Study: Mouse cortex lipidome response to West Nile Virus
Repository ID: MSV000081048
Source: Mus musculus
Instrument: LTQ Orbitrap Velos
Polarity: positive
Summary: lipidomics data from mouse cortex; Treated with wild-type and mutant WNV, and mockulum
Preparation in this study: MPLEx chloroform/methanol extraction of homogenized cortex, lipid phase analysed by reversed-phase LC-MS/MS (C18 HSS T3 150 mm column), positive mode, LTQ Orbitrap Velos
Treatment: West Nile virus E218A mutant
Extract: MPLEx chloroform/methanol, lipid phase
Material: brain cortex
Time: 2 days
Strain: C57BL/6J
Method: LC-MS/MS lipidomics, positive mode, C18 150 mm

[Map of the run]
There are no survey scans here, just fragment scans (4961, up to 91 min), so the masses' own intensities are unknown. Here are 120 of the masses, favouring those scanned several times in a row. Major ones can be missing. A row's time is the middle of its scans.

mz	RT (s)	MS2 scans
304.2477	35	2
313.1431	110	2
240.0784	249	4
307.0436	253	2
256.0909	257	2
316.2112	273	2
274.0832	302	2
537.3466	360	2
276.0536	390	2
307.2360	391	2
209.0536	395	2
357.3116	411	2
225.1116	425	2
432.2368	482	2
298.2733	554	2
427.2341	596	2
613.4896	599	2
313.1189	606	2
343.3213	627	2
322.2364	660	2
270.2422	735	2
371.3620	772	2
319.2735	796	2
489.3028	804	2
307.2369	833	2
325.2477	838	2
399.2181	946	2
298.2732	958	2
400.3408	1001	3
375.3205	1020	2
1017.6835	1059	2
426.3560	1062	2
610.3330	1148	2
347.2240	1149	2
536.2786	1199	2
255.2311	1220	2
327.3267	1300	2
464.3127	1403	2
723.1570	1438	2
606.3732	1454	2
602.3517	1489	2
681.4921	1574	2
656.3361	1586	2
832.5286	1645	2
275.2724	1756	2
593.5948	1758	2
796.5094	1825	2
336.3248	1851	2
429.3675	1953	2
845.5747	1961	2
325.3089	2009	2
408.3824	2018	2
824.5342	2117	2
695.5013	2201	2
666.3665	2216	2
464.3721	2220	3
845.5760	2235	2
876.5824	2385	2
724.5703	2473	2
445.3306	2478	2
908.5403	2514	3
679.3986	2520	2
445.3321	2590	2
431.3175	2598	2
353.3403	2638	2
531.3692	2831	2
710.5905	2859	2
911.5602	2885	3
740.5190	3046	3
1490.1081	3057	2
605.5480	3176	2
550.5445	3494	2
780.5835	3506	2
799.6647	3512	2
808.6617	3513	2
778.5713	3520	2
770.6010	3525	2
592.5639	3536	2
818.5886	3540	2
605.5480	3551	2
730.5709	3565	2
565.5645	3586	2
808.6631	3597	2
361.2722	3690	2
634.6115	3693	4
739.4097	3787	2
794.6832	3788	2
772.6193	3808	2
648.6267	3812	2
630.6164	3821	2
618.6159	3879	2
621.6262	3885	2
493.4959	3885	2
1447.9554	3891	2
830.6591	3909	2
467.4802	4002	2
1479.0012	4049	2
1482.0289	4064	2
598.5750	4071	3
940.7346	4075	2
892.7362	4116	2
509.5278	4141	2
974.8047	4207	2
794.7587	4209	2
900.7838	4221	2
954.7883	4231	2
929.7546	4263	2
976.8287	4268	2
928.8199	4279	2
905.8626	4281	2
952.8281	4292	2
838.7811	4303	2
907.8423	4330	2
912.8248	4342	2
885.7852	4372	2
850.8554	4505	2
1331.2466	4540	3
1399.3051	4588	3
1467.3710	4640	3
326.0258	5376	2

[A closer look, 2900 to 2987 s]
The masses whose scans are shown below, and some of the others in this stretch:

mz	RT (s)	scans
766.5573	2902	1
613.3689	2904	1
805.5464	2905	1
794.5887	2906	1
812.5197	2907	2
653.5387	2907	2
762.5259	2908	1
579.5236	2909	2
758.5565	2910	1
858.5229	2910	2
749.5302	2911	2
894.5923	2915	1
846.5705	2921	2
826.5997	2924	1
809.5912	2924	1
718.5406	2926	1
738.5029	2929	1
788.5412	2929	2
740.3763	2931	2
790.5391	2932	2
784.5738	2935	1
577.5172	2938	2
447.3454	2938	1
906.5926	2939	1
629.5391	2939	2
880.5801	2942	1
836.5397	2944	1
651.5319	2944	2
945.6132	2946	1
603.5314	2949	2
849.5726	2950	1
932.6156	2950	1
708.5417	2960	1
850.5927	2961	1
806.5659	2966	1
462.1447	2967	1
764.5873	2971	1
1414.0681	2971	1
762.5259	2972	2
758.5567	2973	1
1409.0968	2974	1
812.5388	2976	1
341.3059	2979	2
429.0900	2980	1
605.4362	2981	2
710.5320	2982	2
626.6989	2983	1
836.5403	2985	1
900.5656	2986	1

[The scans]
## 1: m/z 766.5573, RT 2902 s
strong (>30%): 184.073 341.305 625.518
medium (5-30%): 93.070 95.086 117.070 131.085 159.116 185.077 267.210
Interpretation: Best ion formula, uncertain: C40H81NO10P+. This scan alone may not settle the call. Confidence 0.68.
Peak assignments: 625.518: C34H74O7P+ | 341.305: C21H41O3+ | 267.210: C20H27+ | 184.073: C5H15NO4P+ | 159.116: C12H15+ | 131.085: C10H11+ | 117.070: C9H9+ | 95.086: C7H11+ | 93.070: C7H9+

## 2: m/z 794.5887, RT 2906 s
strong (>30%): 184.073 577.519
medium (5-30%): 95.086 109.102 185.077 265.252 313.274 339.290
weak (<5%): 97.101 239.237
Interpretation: Low-mass fragments fit 109.102 C8H13+, 95.086 C7H11+. No confident formula. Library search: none.

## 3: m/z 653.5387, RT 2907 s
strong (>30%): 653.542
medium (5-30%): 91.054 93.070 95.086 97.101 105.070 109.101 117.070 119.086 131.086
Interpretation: Best ion formula, uncertain: C43H71O4+. What was isolated is the M+2 isotope of that ion. Confidence 0.50.

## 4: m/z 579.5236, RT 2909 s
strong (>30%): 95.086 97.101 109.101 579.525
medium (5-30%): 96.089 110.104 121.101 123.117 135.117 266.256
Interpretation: Best ion formula, uncertain: C37H69O4+. What was isolated is the M+2 isotope of that ion. Confidence 0.52.

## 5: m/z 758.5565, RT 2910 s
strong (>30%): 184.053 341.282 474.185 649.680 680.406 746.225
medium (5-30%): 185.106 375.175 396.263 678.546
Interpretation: Best ion formula, uncertain: C42H79NO8P+. What was isolated is the M+2 isotope of that ion.

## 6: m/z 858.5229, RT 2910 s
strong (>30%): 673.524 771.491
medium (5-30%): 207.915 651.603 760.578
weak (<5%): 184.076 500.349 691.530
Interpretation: Best ion formula, uncertain: C46H78NNaO10P+.

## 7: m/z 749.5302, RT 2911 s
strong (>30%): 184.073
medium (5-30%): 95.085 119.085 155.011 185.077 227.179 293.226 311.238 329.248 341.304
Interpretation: Low-mass fragments fit 119.085 C9H11+, 95.085 C7H11+. No confident formula. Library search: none.

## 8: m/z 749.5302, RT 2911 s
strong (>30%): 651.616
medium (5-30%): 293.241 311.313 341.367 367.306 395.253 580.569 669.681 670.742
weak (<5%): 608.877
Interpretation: Best ion formula, uncertain: C40H78O10P+. This scan alone may not settle the call. Much of the strong signal is not assigned to this ion.

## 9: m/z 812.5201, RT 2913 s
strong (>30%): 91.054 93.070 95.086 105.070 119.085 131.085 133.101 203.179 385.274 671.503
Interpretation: PE 42:10, C47H74NO8P, [M+H]+; phosphatidylethanolamine by its class-specific fragments. Sum composition; the individual chains are not resolved.
Peak assignments: 671.503: C45H67O4+ | 385.274: C25H37O3+ | 203.179: C15H23+ | 133.101: C10H13+ | 131.085: C10H11+ | 119.085: C9H11+ | 105.070: C8H9+ | 95.086: C7H11+ | 93.070: C7H9+ | 91.054: C7H7+

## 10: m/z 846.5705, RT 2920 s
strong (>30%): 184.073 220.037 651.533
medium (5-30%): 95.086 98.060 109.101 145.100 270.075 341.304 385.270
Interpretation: Low-mass fragments fit 109.101 C8H13+, 98.060 C5H8NO+, 95.086 C7H11+. No confident formula. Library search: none.

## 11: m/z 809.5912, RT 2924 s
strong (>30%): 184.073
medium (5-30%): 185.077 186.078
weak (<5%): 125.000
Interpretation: Best ion formula, uncertain: C42H84N2O10P+. What was isolated is the M+2 isotope of that ion. Confidence 0.59.

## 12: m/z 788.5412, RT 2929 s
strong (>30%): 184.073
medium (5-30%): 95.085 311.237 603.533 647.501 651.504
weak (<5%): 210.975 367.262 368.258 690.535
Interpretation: Ion C42H79NO10P+, likely [M+H]+ of C42H78NO10P; structure open. Confidence 0.95. Class: Glycerophospholipids.
Peak assignments: 647.501: C36H72O7P+ | 603.533: C39H71O4+ | 311.237: C22H31O+ | 184.073: C5H15NO4P+ | 95.085: C7H11+

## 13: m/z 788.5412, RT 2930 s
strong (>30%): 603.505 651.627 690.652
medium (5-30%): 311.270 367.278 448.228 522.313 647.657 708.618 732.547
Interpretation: Composition C42H79NO10P+; not identified further. This scan alone may not settle the call. Much of the strong signal is not assigned to this ion.

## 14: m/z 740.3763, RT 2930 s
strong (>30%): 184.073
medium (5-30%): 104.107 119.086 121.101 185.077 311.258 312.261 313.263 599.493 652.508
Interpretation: Low-mass fragments fit 121.101 C9H13+, 119.086 C9H11+, 104.107 C5H14NO+. No confident formula. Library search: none.

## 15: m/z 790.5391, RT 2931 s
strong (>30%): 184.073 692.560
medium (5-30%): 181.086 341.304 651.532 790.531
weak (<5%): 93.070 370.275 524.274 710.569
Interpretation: Best ion formula, uncertain: C45H77NO8P+. Confidence 0.79. Class: Glycerophospholipids.
Peak assignments: 790.531: C45H77NO8P+ (precursor) | 710.569: C45H76NO5+ loss of HPO3 | 692.560: C45H74NO4+ loss of H3PO4 | 651.532: C43H71O4+ | 370.275: C24H36NO2+ | 341.304: C21H41O3+ | 184.073: C5H15NO4P+ | 181.086: C10H13O3+ | 93.070: C7H9+

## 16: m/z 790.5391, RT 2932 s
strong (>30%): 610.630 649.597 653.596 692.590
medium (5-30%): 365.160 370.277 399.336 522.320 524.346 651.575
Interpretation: Best ion formula, uncertain: C45H77NO8P+. This scan alone may not settle the call. Much of the strong signal is not assigned to this ion.

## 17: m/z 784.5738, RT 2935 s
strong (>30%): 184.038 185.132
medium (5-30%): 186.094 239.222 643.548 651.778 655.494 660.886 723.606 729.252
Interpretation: Best ion formula, uncertain: C44H81NO8P+. What was isolated is the M+2 isotope of that ion.

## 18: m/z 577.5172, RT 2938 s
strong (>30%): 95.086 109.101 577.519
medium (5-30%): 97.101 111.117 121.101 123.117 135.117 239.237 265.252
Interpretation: Composition C37H69O4+; not identified further. Confidence 1.00. Class: Glycerolipids.
Peak assignments: 577.519: C37H69O4+ (precursor) | 265.252: C18H33O+ | 239.237: C16H31O+ | 135.117: C10H15+ | 123.117: C9H15+ | 121.101: C9H13+ | 111.117: C8H15+ | 109.101: C8H13+ | 97.101: C7H13+ | 95.086: C7H11+

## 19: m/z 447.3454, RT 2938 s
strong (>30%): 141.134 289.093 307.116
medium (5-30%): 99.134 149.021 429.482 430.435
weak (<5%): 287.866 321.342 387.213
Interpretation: Best ion formula, uncertain: C28H47O4+. Much of the strong signal is not assigned to this ion.

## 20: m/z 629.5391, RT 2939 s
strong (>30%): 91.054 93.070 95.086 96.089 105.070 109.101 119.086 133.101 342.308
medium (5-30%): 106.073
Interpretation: Best ion formula, uncertain: C41H71O4+.

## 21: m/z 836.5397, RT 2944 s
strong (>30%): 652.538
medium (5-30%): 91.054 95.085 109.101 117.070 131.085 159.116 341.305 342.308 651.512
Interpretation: Composition C46H79NO10P+; not identified further.

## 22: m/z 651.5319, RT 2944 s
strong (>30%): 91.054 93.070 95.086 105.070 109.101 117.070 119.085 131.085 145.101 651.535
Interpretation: Ion C43H71O4+, likely [M+H-H2O]+ of C43H72O5; structure open. Confidence 0.95. Class: Glycerolipids.
Peak assignments: 651.535: C43H71O4+ (precursor) | 145.101: C11H13+ | 131.085: C10H11+ | 119.085: C9H11+ | 117.070: C9H9+ | 109.101: C8H13+ | 105.070: C8H9+ | 95.086: C7H11+ | 93.070: C7H9+ | 91.054: C7H7+

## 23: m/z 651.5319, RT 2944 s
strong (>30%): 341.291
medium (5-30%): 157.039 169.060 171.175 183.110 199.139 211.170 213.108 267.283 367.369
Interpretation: Composition C43H71O4+; not identified further. This scan alone may not settle the call. Much of the strong signal is not assigned to this ion.

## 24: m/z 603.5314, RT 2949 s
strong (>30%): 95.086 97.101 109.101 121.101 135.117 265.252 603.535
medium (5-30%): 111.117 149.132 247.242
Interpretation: Ion C39H71O4+, likely [M+H-H2O]+ of C39H72O5; structure open. Confidence 0.96. Class: Glycerolipids.
Peak assignments: 603.535: C39H71O4+ (precursor) | 265.252: C18H33O+ | 247.242: C18H31+ | 149.132: C11H17+ | 135.117: C10H15+ | 121.101: C9H13+ | 111.117: C8H15+ | 109.101: C8H13+ | 97.101: C7H13+ | 95.086: C7H11+

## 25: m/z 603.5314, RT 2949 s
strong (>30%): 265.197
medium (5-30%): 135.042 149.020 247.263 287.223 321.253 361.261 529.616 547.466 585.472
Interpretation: Composition C39H71O4+; not identified further. This scan alone may not settle the call.

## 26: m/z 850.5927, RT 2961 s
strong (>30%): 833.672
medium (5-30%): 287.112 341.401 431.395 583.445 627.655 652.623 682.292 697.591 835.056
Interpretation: Best ion formula, uncertain: C48H85NO9P+. This scan alone may not settle the call. Much of the strong signal is not assigned to this ion.

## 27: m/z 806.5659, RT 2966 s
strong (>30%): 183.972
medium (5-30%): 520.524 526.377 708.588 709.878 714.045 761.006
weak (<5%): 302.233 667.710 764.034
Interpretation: Best ion formula, uncertain: C46H81NO8P+. Much of the strong signal is not assigned to this ion.

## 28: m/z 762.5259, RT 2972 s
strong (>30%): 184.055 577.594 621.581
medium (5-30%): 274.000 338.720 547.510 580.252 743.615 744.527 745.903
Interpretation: Composition C40H77NO10P+; not identified further. This scan alone may not settle the call. Much of the strong signal is not assigned to this ion.

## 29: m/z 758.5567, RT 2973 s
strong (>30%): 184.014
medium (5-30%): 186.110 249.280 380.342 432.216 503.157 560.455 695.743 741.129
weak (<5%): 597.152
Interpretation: Best ion formula, uncertain: C42H79NO8P+. What was isolated is the M+2 isotope of that ion.

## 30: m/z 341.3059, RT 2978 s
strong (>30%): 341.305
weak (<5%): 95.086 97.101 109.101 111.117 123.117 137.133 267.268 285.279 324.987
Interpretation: Probably MG 18:0, C21H42O4, as [M+H-H2O]+. Confidence 0.83.
Peak assignments: 341.305: C21H41O3+ (precursor) | 285.279: C18H37O2+ loss of C3H4O | 267.268: C18H35O+ loss of C3H6O2 | 137.133: C10H17+ | 123.117: C9H15+ | 111.117: C8H15+ | 109.101: C8H13+ | 97.101: C7H13+ | 95.086: C7H11+

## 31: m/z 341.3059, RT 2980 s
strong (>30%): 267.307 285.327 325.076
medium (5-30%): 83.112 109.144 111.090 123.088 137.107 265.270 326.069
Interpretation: Neutral losses: C2H2O3 to 267.307. Low-mass fragments fit 137.107 C8H13N2+. No confident formula. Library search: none.

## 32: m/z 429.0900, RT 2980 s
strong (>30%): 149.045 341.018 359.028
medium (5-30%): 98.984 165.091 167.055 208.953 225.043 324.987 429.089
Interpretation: Likely siloxane background ion. Confidence 0.95.

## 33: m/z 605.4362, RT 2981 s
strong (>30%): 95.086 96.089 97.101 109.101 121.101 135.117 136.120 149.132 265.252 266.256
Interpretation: Low-mass fragments fit 149.132 C11H17+, 135.117 C10H15+, 121.101 C9H13+, 109.101 C8H13+, 97.101 C7H13+, 95.086 C7H11+. No confident formula. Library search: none.

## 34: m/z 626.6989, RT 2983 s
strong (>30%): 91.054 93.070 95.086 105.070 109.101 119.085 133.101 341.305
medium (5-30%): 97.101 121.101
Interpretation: Low-mass fragments fit 133.101 C10H13+, 121.101 C9H13+, 119.085 C9H11+, 109.101 C8H13+, 105.070 C8H9+, 97.101 C7H13+, 95.086 C7H11+, 93.070 C7H9+, 91.054 C7H7+. No confident formula. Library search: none.

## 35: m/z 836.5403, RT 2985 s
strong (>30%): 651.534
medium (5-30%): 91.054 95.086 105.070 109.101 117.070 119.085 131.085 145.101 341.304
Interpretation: [M+H]+ of PS 40:6, C46H78NO10P (rule-based lipid annotation).
Peak assignments: 341.304: C21H41O3+ | 145.101: C11H13+ | 131.085: C10H11+ | 119.085: C9H11+ | 117.070: C9H9+ | 109.101: C8H13+ | 105.070: C8H9+ | 95.086: C7H11+ | 91.054: C7H7+

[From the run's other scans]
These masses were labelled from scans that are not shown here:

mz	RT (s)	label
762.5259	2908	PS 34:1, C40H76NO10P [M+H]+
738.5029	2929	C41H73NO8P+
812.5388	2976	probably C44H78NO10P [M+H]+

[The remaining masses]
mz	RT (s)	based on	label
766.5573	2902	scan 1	tentatively C40H81NO10P+
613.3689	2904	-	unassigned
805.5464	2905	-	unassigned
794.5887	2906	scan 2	unassigned
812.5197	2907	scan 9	PE 42:10, C47H74NO8P [M+H]+
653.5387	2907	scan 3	perhaps an isotope peak of C43H71O4+
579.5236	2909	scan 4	perhaps an isotope peak of C37H69O4+
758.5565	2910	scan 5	perhaps an isotope peak of C42H79NO8P+
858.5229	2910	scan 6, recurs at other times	tentatively C46H78NNaO10P+ (perhaps background, or a peak's tail)
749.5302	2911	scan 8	tentatively C40H78O10P+ (the spectrum may be mixed)
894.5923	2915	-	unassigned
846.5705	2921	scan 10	unassigned
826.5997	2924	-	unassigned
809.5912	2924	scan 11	perhaps an isotope peak of C42H84N2O10P+
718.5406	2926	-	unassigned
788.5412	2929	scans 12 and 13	probably C42H78NO10P [M+H]+
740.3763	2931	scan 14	unassigned
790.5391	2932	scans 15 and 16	tentatively C45H77NO8P+
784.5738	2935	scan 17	perhaps an isotope peak of C44H81NO8P+
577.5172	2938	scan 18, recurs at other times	C37H69O4+ (perhaps background, or a peak's tail)
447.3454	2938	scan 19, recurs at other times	tentatively C28H47O4+ (the spectrum may be mixed) (perhaps background, or a peak's tail)
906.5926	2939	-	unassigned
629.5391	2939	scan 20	perhaps an isotope peak of C41H71O4+
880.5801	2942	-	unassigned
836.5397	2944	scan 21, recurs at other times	probably C46H79NO10P+ (perhaps background, or a peak's tail)
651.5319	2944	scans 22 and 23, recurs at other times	probably C43H72O5 [M+H-H2O]+ (perhaps background, or a peak's tail)
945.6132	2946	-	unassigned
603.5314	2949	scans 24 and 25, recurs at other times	probably C39H72O5 [M+H-H2O]+ (perhaps background, or a peak's tail)
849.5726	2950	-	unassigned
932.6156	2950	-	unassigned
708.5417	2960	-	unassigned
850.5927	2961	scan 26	tentatively C48H85NO9P+ (the spectrum may be mixed)
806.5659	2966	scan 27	tentatively C46H81NO8P+ (the spectrum may be mixed)
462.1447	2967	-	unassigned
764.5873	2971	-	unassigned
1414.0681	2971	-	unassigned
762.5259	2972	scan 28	probably C40H77NO10P+ (the spectrum may be mixed)
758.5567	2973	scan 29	perhaps an isotope peak of C42H79NO8P+
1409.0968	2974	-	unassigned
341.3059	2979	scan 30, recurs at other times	likely MG 18:0, C21H42O4 [M+H-H2O]+ (perhaps background, or a peak's tail)
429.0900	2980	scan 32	probably a siloxane background ion
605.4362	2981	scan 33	unassigned
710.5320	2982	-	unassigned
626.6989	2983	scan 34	unassigned
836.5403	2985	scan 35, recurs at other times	PS 40:6, C46H78NO10P [M+H]+ (perhaps background, or a peak's tail)
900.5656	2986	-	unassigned